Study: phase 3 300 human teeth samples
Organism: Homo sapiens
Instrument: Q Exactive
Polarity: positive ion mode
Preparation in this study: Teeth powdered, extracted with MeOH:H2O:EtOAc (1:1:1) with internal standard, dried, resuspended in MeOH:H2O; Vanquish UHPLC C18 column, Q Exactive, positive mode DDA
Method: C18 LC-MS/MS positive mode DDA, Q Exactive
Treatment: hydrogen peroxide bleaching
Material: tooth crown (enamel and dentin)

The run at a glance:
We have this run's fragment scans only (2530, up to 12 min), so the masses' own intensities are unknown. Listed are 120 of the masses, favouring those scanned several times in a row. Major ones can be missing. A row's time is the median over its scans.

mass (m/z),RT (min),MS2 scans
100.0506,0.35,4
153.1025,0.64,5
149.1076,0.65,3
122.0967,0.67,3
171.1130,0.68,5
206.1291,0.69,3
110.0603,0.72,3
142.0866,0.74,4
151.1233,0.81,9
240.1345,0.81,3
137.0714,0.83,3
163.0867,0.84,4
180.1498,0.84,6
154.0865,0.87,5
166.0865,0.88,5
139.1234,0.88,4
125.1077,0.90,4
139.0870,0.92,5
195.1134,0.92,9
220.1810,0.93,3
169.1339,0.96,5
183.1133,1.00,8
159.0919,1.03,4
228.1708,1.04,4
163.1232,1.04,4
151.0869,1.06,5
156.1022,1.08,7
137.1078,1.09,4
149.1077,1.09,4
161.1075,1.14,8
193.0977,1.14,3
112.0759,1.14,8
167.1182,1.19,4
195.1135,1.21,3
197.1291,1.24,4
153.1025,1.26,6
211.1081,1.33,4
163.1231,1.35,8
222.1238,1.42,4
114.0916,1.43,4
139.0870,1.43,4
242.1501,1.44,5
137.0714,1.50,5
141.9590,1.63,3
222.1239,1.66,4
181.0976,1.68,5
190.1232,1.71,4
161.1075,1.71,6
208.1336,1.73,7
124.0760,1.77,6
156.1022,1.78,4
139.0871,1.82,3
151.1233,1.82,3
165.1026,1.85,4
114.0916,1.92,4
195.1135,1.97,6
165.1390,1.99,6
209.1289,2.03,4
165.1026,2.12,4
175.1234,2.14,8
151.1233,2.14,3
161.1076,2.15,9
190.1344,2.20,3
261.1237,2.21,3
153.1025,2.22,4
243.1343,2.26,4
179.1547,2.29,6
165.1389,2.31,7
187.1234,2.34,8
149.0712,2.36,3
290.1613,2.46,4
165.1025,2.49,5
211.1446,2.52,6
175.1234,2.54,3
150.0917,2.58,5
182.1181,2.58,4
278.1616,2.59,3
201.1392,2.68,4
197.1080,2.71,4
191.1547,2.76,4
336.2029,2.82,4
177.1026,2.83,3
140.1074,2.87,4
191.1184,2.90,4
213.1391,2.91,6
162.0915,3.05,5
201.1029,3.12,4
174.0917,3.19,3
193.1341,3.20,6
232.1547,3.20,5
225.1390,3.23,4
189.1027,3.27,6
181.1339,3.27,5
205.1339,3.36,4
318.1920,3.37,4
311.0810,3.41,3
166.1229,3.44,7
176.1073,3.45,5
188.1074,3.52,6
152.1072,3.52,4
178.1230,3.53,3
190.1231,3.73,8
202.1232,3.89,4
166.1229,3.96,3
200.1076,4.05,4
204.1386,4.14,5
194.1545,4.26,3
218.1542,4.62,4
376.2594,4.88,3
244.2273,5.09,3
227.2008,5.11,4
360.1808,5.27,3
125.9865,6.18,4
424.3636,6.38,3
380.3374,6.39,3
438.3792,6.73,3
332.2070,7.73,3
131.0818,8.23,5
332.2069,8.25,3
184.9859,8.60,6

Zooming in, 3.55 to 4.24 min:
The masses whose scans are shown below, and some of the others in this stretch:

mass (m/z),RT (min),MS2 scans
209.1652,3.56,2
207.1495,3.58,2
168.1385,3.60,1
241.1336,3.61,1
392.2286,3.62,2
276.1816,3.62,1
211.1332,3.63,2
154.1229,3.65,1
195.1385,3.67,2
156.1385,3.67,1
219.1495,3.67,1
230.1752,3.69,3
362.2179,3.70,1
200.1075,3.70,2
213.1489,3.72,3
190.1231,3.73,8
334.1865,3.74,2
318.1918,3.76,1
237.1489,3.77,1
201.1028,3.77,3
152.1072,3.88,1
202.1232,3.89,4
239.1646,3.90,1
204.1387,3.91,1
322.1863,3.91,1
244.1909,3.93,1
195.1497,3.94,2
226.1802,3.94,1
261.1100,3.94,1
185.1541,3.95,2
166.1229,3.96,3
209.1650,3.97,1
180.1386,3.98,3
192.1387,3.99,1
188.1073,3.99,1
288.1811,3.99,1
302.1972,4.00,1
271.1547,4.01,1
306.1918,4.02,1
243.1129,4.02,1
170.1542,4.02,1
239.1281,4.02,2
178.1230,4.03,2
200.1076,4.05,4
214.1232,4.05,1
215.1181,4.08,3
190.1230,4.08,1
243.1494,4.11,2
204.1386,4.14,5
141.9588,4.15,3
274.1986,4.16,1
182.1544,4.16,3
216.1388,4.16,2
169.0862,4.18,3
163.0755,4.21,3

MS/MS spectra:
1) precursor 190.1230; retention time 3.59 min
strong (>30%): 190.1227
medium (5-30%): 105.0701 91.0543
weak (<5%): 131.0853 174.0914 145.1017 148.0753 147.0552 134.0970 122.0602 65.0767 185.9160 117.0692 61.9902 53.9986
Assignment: Composition C12H16NO+; not identified further. Confidence 0.99.
Peaks: 190.1227: C12H16NO+ (precursor); 174.0914: C11H12NO+ (CH4 lost); 148.0753: C9H10NO+ (C3H6 lost); 145.1017: C11H13+ (CH3NO lost); 134.0970: C9H12N+ (C3H4O lost); 131.0853: C10H11+ (C2H5NO lost); 122.0602: C7H8NO+ (C5H8 lost); 117.0692: C9H9+ (C3H7NO lost); 105.0701: C8H9+ (C4H7NO lost); 91.0543: C7H7+ (C5H9NO lost)

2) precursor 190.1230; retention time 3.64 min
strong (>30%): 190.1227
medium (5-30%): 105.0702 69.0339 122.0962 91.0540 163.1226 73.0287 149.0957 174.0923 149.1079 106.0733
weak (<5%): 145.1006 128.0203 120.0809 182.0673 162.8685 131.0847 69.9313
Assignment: Composition C12H16NO+; not identified further. Confidence 0.93.
Peaks: 190.1227: C12H16NO+ (precursor); 174.0923: C11H12NO+ (CH4 lost); 149.0957: C10H13O+ (C2H3N lost); 145.1006: C11H13+ (CH3NO lost); 122.0962: C8H12N+ (C4H4O lost); 120.0809: C8H10N+ (C4H6O lost); 105.0702: C8H9+ (C4H7NO lost); 91.0540: C7H7+ (C5H9NO lost); 69.0339: C4H5O+ (C8H11N lost)

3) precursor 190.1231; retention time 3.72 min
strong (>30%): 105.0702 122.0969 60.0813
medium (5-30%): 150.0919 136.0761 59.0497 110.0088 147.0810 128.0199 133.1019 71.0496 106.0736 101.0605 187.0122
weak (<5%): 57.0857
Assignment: Likely formula C12H15NO ([M+H]+, ion C12H16NO+). Confidence 0.76.
Peaks: 150.0919: C9H12NO+ (C3H4 lost); 147.0810: C10H11O+ (C2H5N lost); 136.0761: C8H10NO+ (C4H6 lost); 133.1019: C10H13+ (C2H3NO lost); 122.0969: C8H12N+ (C4H4O lost); 105.0702: C8H9+ (C4H7NO lost); 71.0496: C4H7O+ (C8H9N lost); 60.0813: C3H10N+ (C9H6O lost); 59.0497: C3H7O+ (C9H9N lost)

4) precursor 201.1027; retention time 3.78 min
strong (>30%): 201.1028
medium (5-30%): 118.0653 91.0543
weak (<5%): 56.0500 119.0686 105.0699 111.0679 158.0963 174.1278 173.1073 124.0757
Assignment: Likely formula C12H12N2O ([M+H]+, ion C12H13N2O+). Confidence 0.89.
Candidates for C12H12N2O [M+H]+, with the chance of each: 4-benzylidene-2-ethyl-1H-imidazol-5-one, CCC1=NC(=Cc2ccccc2)C(=O)N1 38%; not listed 62%
Peaks: 201.1028: C12H13N2O+ (precursor); 173.1073: C11H13N2+ (CO lost); 158.0963: C11H12N+ (HNCO lost); 124.0757: C7H10NO+ (C5H3N lost); 118.0653: C8H8N+ (C4H5NO lost); 105.0699: C8H9+ (C4H4N2O lost); 91.0543: C7H7+ (C5H6N2O lost); 56.0500: C3H6N+ (C9H7NO lost)

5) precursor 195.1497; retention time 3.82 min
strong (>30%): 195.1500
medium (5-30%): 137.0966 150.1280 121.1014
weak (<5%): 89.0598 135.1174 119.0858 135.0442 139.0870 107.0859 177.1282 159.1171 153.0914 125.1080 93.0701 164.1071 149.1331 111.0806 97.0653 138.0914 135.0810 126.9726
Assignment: Composition C11H19N2O+; not identified further. Confidence 0.91.
Peaks: 195.1500: C11H19N2O+ (precursor); 164.1071: C10H14NO+ (CH5N lost); 150.1280: C10H16N+ (CH3NO lost); 139.0870: C7H11N2O+ (C4H8 lost); 138.0914: C8H12NO+ (C3H7N lost); 137.0966: C9H13O+ (C2H6N2 lost); 135.1174: C10H15+ (CH4N2O lost); 135.0810: C9H11O+ (C2H8N2 lost); 125.1080: C7H13N2+ (C4H6O lost); 121.1014: C9H13+ (C2H6N2O lost); 119.0858: C9H11+ (C2H8N2O lost); 111.0806: C7H11O+ (C4H8N2 lost); 107.0859: C8H11+ (C3H8N2O lost); 97.0653: C6H9O+ (C5H10N2 lost); 93.0701: C7H9+ (C4H10N2O lost)

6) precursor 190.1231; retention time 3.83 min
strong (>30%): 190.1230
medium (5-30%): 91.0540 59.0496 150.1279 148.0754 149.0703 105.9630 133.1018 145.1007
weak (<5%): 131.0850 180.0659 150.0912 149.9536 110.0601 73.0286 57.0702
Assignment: Composition C12H16NO+; not identified further. Confidence 0.92.
Peaks: 190.1230: C12H16NO+ (precursor); 150.0912: C9H12NO+ (C3H4 lost); 148.0754: C9H10NO+ (C3H6 lost); 145.1007: C11H13+ (CH3NO lost); 133.1018: C10H13+ (C2H3NO lost); 131.0850: C10H11+ (C2H5NO lost); 110.0601: C6H8NO+ (C6H8 lost); 91.0540: C7H7+ (C5H9NO lost); 59.0496: C3H7O+ (C9H9N lost); 57.0702: C4H9+ (C8H7NO lost)

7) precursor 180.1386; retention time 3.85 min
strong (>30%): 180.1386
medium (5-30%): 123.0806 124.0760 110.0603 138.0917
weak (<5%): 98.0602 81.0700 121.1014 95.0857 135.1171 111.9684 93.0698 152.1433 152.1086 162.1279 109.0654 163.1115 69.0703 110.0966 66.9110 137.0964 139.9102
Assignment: Composition C11H18NO+; not identified further. Confidence 1.00.
Peaks: 180.1386: C11H18NO+ (precursor); 163.1115: C11H15O+ (NH3 lost); 162.1279: C11H16N+ (H2O lost); 152.1433: C10H18N+ (CO lost); 138.0917: C8H12NO+ (C3H6 lost); 137.0964: C9H13O+ (C2H5N lost); 135.1171: C10H15+ (CH3NO lost); 124.0760: C7H10NO+ (C4H8 lost); 123.0806: C8H11O+ (C3H7N lost); 121.1014: C9H13+ (C2H5NO lost); 110.0966: C7H12N+ (C4H6O lost); 110.0603: C6H8NO+ (C5H10 lost); 109.0654: C7H9O+ (C4H9N lost); 98.0602: C5H8NO+ (C6H10 lost); 95.0857: C7H11+ (C4H7NO lost); 93.0698: C7H9+ (C4H9NO lost); 81.0700: C6H9+ (C5H9NO lost); 69.0703: C5H9+ (C6H9NO lost)

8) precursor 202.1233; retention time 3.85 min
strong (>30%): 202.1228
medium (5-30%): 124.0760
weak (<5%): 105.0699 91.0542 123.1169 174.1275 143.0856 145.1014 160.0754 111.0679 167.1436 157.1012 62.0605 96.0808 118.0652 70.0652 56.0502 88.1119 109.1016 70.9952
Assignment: Composition C13H16NO+; not identified further. Confidence 0.96.
Peaks: 202.1228: C13H16NO+ (precursor); 174.1275: C12H16N+ (CO lost); 160.0754: C10H10NO+ (C3H6 lost); 157.1012: C12H13+ (CH3NO lost); 145.1014: C11H13+ (C2H3NO lost); 143.0856: C11H11+ (C2H5NO lost); 124.0760: C7H10NO+ (C6H6 lost); 118.0652: C8H8N+ (C5H8O lost); 109.1016: C8H13+ (C5H3NO lost); 105.0699: C8H9+ (C5H7NO lost); 96.0808: C6H10N+ (C7H6O lost); 91.0542: C7H7+ (C6H9NO lost); 70.0652: C4H8N+ (C9H8O lost); 62.0605: C2H8NO+ (C11H8 lost); 56.0502: C3H6N+ (C10H10O lost)

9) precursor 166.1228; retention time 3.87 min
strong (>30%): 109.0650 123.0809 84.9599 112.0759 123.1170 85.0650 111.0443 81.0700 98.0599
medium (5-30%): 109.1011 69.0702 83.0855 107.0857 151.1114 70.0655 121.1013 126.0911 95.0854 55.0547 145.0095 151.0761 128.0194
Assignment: Composition C10H16NO+; not identified further. Confidence 0.99.
Peaks: 126.0911: C7H12NO+ (C3H4 lost); 123.1170: C9H15+ (HNCO lost); 123.0809: C8H11O+ (C2H5N lost); 121.1013: C9H13+ (CH3NO lost); 112.0759: C6H10NO+ (C4H6 lost); 109.1011: C8H13+ (C2H3NO lost); 109.0650: C7H9O+ (C3H7N lost); 107.0857: C8H11+ (C2H5NO lost); 98.0599: C5H8NO+ (C5H8 lost); 95.0854: C7H11+ (C3H5NO lost); 85.0650: C5H9O+ (C5H7N lost); 83.0855: C6H11+ (C4H5NO lost); 81.0700: C6H9+ (C4H7NO lost); 70.0655: C4H8N+ (C6H8O lost); 69.0702: C5H9+ (C5H7NO lost); 55.0547: C4H7+ (C6H9NO lost)

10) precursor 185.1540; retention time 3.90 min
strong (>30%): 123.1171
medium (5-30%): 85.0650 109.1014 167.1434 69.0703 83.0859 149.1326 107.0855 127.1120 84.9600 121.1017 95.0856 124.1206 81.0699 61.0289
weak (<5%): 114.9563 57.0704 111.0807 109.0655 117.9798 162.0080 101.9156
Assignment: Likely formula C11H20O2 ([M+H]+, ion C11H21O2+). Confidence 0.94.
Peaks: 167.1434: C11H19O+ (H2O lost); 149.1326: C11H17+ (2 H2O lost); 127.1120: C8H15O+ (C3H6O lost); 123.1171: C9H15+ (C2H6O2 lost); 121.1017: C9H13+; 109.1014: C8H13+ (C3H8O2 lost); 107.0855: C8H11+; 95.0856: C7H11+ (C4H10O2 lost); 85.0650: C5H9O+ (C6H12O lost); 83.0859: C6H11+ (C5H10O2 lost); 81.0699: C6H9+ (C5H12O2 lost); 69.0703: C5H9+ (C6H12O2 lost); 61.0289: C2H5O2+ (C9H16 lost)

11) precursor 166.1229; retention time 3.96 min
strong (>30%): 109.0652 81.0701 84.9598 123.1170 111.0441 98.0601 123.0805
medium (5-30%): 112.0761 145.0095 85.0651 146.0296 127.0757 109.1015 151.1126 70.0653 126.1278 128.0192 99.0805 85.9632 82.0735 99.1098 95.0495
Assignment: Composition C10H16NO+; not identified further. Confidence 0.99.
Peaks: 123.1170: C9H15+ (HNCO lost); 123.0805: C8H11O+ (C2H5N lost); 112.0761: C6H10NO+ (C4H6 lost); 109.1015: C8H13+ (C2H3NO lost); 109.0652: C7H9O+ (C3H7N lost); 99.0805: C6H11O+ (C4H5N lost); 98.0601: C5H8NO+ (C5H8 lost); 95.0495: C6H7O+ (C4H9N lost); 85.0651: C5H9O+ (C5H7N lost); 81.0701: C6H9+ (C4H7NO lost); 70.0653: C4H8N+ (C6H8O lost)

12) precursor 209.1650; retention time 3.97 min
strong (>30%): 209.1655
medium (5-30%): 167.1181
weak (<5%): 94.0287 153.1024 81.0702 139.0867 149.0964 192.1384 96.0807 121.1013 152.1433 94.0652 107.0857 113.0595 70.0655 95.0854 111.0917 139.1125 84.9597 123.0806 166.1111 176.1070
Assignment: Composition C12H21N2O+; not identified further. Confidence 0.98.
Peaks: 209.1655: C12H21N2O+ (precursor); 192.1384: C12H18NO+ (NH3 lost); 167.1181: C9H15N2O+ (C3H6 lost); 153.1024: C8H13N2O+ (C4H8 lost); 152.1433: C10H18N+ (C2H3NO lost); 149.0964: C10H13O+ (C2H8N2 lost); 139.1125: C9H15O+ (C3H6N2 lost); 139.0867: C7H11N2O+ (C5H10 lost); 123.0806: C8H11O+ (C4H10N2 lost); 121.1013: C9H13+ (C3H8N2O lost); 111.0917: C6H11N2+ (C6H10O lost); 107.0857: C8H11+ (C4H10N2O lost); 96.0807: C6H10N+ (C6H11NO lost); 95.0854: C7H11+ (C5H10N2O lost); 94.0652: C6H8N+ (C6H13NO lost); 94.0287: C5H4NO+ (C7H17N lost); 81.0702: C6H9+ (C6H12N2O lost); 70.0655: C4H8N+ (C8H13NO lost)

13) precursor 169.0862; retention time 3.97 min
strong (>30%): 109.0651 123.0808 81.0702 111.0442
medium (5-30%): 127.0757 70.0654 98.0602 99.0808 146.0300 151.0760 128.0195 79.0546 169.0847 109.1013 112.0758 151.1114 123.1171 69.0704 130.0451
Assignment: Precursor ion composition C9H13O3+; no structure assigned.
Peaks: 169.0847: C9H13O3+ (precursor); 151.0760: C9H11O2+ (H2O lost); 127.0757: C7H11O2+ (C2H2O lost); 123.0808: C8H11O+ (CH2O2 lost); 111.0442: C6H7O2+ (C3H6O lost); 109.0651: C7H9O+ (C2H4O2 lost); 99.0808: C6H11O+ (C3H2O2 lost); 81.0702: C6H9+ (C3H4O3 lost); 79.0546: C6H7+ (C3H6O3 lost); 69.0704: C5H9+ (C4H4O3 lost)

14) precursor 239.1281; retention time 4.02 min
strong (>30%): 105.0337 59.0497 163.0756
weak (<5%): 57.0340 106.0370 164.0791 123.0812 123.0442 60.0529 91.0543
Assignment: Likely formula C13H18O4 ([M+H]+, ion C13H19O4+). Confidence 0.98.
Candidates for C13H18O4 [M+H]+, with the chance of each: 2-[2-(2-methoxyethoxy)ethoxy]-1-phenylethanone, COCCOCCOCC(=O)c1ccccc1 14%; 1-(2-hydroxypropoxy)propan-2-yl benzoate, CC(O)COCC(C)OC(=O)c1ccccc1 9%; not listed 77%
Peaks: 163.0756: C10H11O2+ (C3H8O2 lost); 105.0337: C7H5O+ (C6H14O3 lost); 59.0497: C3H7O+ (C10H12O3 lost); 57.0340: C3H5O+ (C10H14O3 lost)

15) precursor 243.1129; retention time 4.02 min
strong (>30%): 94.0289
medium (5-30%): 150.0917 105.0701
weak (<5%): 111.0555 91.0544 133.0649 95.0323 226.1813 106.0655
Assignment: Composition C14H15N2O2+; not identified further. Confidence 0.91.
Peaks: 150.0917: C9H12NO+ (C5H3NO lost); 111.0555: C5H7N2O+ (C9H8O lost); 105.0701: C8H9+ (C6H6N2O2 lost); 94.0289: C5H4NO+ (C9H11NO lost); 91.0544: C7H7+ (C7H8N2O2 lost)

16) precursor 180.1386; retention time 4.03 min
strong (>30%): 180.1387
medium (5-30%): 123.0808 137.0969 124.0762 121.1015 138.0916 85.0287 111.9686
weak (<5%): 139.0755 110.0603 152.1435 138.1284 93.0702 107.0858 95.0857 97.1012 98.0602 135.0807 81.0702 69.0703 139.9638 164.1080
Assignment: Composition C11H18NO+; not identified further. Confidence 1.00.
Peaks: 180.1387: C11H18NO+ (precursor); 164.1080: C10H14NO+ (CH4 lost); 152.1435: C10H18N+ (CO lost); 138.1284: C9H16N+ (C2H2O lost); 138.0916: C8H12NO+ (C3H6 lost); 137.0969: C9H13O+ (C2H5N lost); 135.0807: C9H11O+ (C2H7N lost); 124.0762: C7H10NO+ (C4H8 lost); 123.0808: C8H11O+ (C3H7N lost); 121.1015: C9H13+ (C2H5NO lost); 110.0603: C6H8NO+ (C5H10 lost); 107.0858: C8H11+ (C3H7NO lost); 98.0602: C5H8NO+ (C6H10 lost); 97.1012: C7H13+ (C4H5NO lost); 95.0857: C7H11+ (C4H7NO lost); 93.0702: C7H9+ (C4H9NO lost); 81.0702: C6H9+ (C5H9NO lost); 69.0703: C5H9+ (C6H9NO lost)

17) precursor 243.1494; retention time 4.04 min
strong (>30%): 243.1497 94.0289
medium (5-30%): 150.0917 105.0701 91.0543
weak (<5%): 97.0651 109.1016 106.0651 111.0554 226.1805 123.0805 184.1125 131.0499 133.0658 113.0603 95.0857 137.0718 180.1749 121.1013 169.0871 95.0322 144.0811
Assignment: Likely formula C15H18N2O ([M+H]+, ion C15H19N2O+). Confidence 0.91.
Candidates for C15H18N2O [M+H]+, with the chance of each: CC(C)C=C1N=C(CCc2ccccc2)NC1=O (in silico) 13%; not listed 87%
Peaks: 243.1497: C15H19N2O+ (precursor); 150.0917: C9H12NO+ (C6H7N lost); 105.0701: C8H9+ (C7H10N2O lost); 94.0289: C5H4NO+ (C10H15N lost); 91.0543: C7H7+ (C8H12N2O lost)

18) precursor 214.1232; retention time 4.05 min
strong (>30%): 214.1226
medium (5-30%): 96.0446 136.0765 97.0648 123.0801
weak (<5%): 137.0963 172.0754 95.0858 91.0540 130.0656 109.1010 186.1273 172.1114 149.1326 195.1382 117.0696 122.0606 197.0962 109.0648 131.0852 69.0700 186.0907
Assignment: Composition C14H16NO+; not identified further. Confidence 0.99.
Peaks: 214.1226: C14H16NO+ (precursor); 197.0962: C14H13O+ (NH3 lost); 186.1273: C13H16N+ (CO lost); 172.0754: C11H10NO+ (C3H6 lost); 137.0963: C9H13O+ (C5H3N lost); 136.0765: C8H10NO+ (C6H6 lost); 131.0852: C10H11+ (C4H5NO lost); 130.0656: C9H8N+ (C5H8O lost); 123.0801: C8H11O+ (C6H5N lost); 122.0606: C7H8NO+ (C7H8 lost); 117.0696: C9H9+ (C5H7NO lost); 109.1010: C8H13+ (C6H3NO lost); 109.0648: C7H9O+ (C7H7N lost); 97.0648: C6H9O+ (C8H7N lost); 96.0446: C5H6NO+ (C9H10 lost); 95.0858: C7H11+ (C7H5NO lost); 91.0540: C7H7+ (C7H9NO lost); 69.0700: C5H9+ (C9H7NO lost)

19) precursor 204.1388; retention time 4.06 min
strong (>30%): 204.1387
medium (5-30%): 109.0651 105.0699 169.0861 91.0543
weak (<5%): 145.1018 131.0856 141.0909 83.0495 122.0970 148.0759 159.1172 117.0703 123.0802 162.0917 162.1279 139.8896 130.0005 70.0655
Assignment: Composition C13H18NO+; not identified further. Confidence 0.99.
Peaks: 204.1387: C13H18NO+ (precursor); 162.1279: C11H16N+ (C2H2O lost); 162.0917: C10H12NO+ (C3H6 lost); 159.1172: C12H15+ (CH3NO lost); 148.0759: C9H10NO+ (C4H8 lost); 145.1018: C11H13+ (C2H5NO lost); 131.0856: C10H11+ (C3H7NO lost); 123.0802: C8H11O+ (C5H7N lost); 122.0970: C8H12N+ (C5H6O lost); 117.0703: C9H9+ (C4H9NO lost); 109.0651: C7H9O+ (C6H9N lost); 105.0699: C8H9+ (C5H9NO lost); 91.0543: C7H7+ (C6H11NO lost); 83.0495: C5H7O+ (C8H11N lost); 70.0655: C4H8N+ (C9H10O lost)

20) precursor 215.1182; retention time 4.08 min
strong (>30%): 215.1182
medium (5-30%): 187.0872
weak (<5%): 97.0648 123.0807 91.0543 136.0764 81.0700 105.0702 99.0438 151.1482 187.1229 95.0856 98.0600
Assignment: Likely formula C13H14N2O ([M+H]+, ion C13H15N2O+). Confidence 0.85.
Peaks: 215.1182: C13H15N2O+ (precursor); 187.1229: C12H15N2+ (CO lost); 187.0872: C11H11N2O+ (C2H4 lost); 136.0764: C8H10NO+ (C5H5N lost); 123.0807: C8H11O+ (C5H4N2 lost); 105.0702: C8H9+ (C5H6N2O lost); 98.0600: C5H8NO+ (C8H7N lost); 97.0648: C6H9O+ (C7H6N2 lost); 95.0856: C7H11+ (C6H4N2O lost); 91.0543: C7H7+ (C6H8N2O lost); 81.0700: C6H9+ (C7H6N2O lost)

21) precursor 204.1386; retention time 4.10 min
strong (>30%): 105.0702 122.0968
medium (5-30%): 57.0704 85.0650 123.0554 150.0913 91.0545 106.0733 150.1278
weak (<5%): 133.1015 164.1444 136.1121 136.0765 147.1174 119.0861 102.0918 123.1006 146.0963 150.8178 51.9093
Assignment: Composition C13H18NO+; not identified further. Confidence 0.99.
Peaks: 150.1278: C10H16N+ (C3H2O lost); 150.0913: C9H12NO+ (C4H6 lost); 147.1174: C11H15+ (C2H3NO lost); 136.1121: C9H14N+ (C4H4O lost); 136.0765: C8H10NO+ (C5H8 lost); 133.1015: C10H13+ (C3H5NO lost); 122.0968: C8H12N+ (C5H6O lost); 119.0861: C9H11+ (C4H7NO lost); 105.0702: C8H9+ (C5H9NO lost); 91.0545: C7H7+ (C6H11NO lost); 85.0650: C5H9O+ (C8H9N lost); 57.0704: C4H9+ (C9H9NO lost)

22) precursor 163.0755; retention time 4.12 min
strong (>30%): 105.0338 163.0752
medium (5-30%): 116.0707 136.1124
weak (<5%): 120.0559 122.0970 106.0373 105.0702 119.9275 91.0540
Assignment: Composition C10H11O2+; not identified further. Confidence 1.00.
Candidates for C10H10O2 [M+H]+, with the chance of each: Benzoylacetone, CC(=O)CC(=O)c1ccccc1 48%; Allyl benzoate, C=CCOC(=O)c1ccccc1 10%; not listed 42%
Peaks: 163.0752: C10H11O2+ (precursor); 105.0338: C7H5O+ (C3H6O lost)

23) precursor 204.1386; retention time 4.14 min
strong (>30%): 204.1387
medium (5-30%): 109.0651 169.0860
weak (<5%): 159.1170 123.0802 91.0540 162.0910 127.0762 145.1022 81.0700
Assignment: Composition C13H18NO+; not identified further. Confidence 0.97.
Peaks: 204.1387: C13H18NO+ (precursor); 162.0910: C10H12NO+ (C3H6 lost); 159.1170: C12H15+ (CH3NO lost); 145.1022: C11H13+ (C2H5NO lost); 123.0802: C8H11O+ (C5H7N lost); 109.0651: C7H9O+ (C6H9N lost); 91.0540: C7H7+ (C6H11NO lost); 81.0700: C6H9+ (C7H9NO lost)

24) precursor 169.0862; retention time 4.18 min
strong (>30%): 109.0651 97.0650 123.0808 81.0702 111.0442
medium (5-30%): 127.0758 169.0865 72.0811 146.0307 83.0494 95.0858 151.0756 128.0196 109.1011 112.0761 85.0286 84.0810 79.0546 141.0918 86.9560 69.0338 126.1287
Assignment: Composition C9H13O3+; not identified further. Confidence 1.00.
Peaks: 169.0865: C9H13O3+ (precursor); 151.0756: C9H11O2+ (H2O lost); 141.0918: C8H13O2+ (CO lost); 127.0758: C7H11O2+ (C2H2O lost); 123.0808: C8H11O+ (CH2O2 lost); 111.0442: C6H7O2+ (C3H6O lost); 109.0651: C7H9O+ (C2H4O2 lost); 97.0650: C6H9O+ (C3H4O2 lost); 95.0858: C7H11+ (C2H2O3 lost); 85.0286: C4H5O2+ (C5H8O lost); 83.0494: C5H7O+ (C4H6O2 lost); 81.0702: C6H9+ (C3H4O3 lost); 79.0546: C6H7+ (C3H6O3 lost); 69.0338: C4H5O+ (C5H8O2 lost)

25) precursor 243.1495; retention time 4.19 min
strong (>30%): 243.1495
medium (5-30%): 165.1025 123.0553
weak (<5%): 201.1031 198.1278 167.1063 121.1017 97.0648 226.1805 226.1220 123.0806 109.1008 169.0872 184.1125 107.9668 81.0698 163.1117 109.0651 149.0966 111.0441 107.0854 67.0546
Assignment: Likely formula C15H18N2O ([M+H]+, ion C15H19N2O+). Confidence 0.97.
Peaks: 243.1495: C15H19N2O+ (precursor); 201.1031: C12H13N2O+ (C3H6 lost); 198.1278: C14H16N+ (CH3NO lost); 184.1125: C13H14N+ (C2H5NO lost); 165.1025: C9H13N2O+ (C6H6 lost); 163.1117: C11H15O+ (C4H4N2 lost); 149.0966: C10H13O+ (C5H6N2 lost); 123.0806: C8H11O+ (C7H8N2 lost); 123.0553: C6H7N2O+ (C9H12 lost); 121.1017: C9H13+ (C6H6N2O lost); 109.1008: C8H13+ (C7H6N2O lost); 109.0651: C7H9O+ (C8H10N2 lost); 107.0854: C8H11+ (C7H8N2O lost); 97.0648: C6H9O+ (C9H10N2 lost); 81.0698: C6H9+ (C9H10N2O lost); 67.0546: C5H7+ (C10H12N2O lost)

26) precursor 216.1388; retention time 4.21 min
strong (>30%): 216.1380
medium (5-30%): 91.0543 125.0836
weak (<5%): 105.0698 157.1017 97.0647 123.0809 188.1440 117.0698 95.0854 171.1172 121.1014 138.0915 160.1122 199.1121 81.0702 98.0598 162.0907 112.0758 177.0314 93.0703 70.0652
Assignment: Ion formula probably C14H18NO+. Confidence 0.78.
Peaks: 216.1380: C14H18NO+ (precursor); 199.1121: C14H15O+ (NH3 lost); 188.1440: C13H18N+ (CO lost); 171.1172: C13H15+ (CH3NO lost); 160.1122: C11H14N+ (C3H4O lost); 157.1017: C12H13+ (C2H5NO lost); 138.0915: C8H12NO+ (C6H6 lost); 123.0809: C8H11O+ (C6H7N lost); 121.1014: C9H13+ (C5H5NO lost); 117.0698: C9H9+ (C5H9NO lost); 112.0758: C6H10NO+ (C8H8 lost); 105.0698: C8H9+ (C6H9NO lost); 98.0598: C5H8NO+ (C9H10 lost); 97.0647: C6H9O+ (C8H9N lost); 95.0854: C7H11+ (C7H7NO lost); 93.0703: C7H9+ (C7H9NO lost); 91.0543: C7H7+ (C7H11NO lost); 81.0702: C6H9+ (C8H9NO lost); 70.0652: C4H8N+ (C10H10O lost)

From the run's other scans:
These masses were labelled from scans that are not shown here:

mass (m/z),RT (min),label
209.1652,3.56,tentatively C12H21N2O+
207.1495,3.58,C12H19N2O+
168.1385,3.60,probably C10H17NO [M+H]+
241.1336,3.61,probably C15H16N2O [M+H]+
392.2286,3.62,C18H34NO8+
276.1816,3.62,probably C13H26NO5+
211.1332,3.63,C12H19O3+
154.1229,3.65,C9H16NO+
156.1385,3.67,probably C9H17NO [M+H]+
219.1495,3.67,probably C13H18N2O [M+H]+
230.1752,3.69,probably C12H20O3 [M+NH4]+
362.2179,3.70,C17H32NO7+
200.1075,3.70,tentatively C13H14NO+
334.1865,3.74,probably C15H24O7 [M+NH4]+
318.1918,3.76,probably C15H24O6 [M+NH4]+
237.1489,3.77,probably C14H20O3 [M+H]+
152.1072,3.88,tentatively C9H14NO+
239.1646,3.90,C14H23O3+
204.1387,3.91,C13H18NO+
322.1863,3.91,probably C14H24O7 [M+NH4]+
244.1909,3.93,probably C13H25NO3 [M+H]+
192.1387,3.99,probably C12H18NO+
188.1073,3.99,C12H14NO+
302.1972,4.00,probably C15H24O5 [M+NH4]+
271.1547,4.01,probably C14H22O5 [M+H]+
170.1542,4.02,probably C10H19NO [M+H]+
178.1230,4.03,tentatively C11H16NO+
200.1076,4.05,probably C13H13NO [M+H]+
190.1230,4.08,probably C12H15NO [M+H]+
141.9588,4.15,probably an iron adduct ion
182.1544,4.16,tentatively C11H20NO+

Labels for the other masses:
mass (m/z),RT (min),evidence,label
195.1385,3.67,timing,probably [M+H-H2O]+ of the molecule that gives 230.1752 (C12H20O3)
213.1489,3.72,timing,probably [M+H]+ of the molecule that gives 230.1752 (C12H20O3)
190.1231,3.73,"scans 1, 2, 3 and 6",probably C12H15NO [M+H]+
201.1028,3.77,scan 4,probably C12H12N2O [M+H]+
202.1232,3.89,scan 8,C13H16NO+
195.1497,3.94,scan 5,C11H19N2O+
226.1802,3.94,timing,probably [M+H-H2O]+ of the molecule that gives 244.1909 (C13H25NO3)
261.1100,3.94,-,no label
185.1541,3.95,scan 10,probably C11H20O2 [M+H]+
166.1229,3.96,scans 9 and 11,C10H16NO+
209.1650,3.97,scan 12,C12H21N2O+
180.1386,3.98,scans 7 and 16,C11H18NO+
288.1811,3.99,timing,probably [M+NH4]+ of the molecule that gives 271.1547 (C14H22O5)
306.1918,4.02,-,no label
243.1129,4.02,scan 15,C14H15N2O2+
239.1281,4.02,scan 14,probably C13H18O4 [M+H]+
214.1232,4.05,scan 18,C14H16NO+
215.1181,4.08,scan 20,probably C13H14N2O [M+H]+
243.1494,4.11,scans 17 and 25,probably C15H18N2O [M+H]+
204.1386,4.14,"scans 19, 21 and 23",C13H18NO+
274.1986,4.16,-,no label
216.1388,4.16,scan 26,tentatively C14H18NO+
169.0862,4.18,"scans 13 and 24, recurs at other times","C9H13O3+ (perhaps background, or a peak's tail)"
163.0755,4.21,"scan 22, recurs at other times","C10H11O2+ (perhaps background, or a peak's tail)"

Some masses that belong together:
- At 3.69 min, 3 masses probably come from one molecule, C12H20O3: 230.1752 [M+NH4]+, 213.1489 [M+H]+ and 195.1385 [M+H-H2O]+.
- At 3.93 min, 2 masses probably come from one molecule, C13H25NO3: 244.1909 [M+H]+ and 226.1802 [M+H-H2O]+.
- At 4.01 min, 2 masses probably come from one molecule, C14H22O5: 271.1547 [M+H]+ and 288.1811 [M+NH4]+.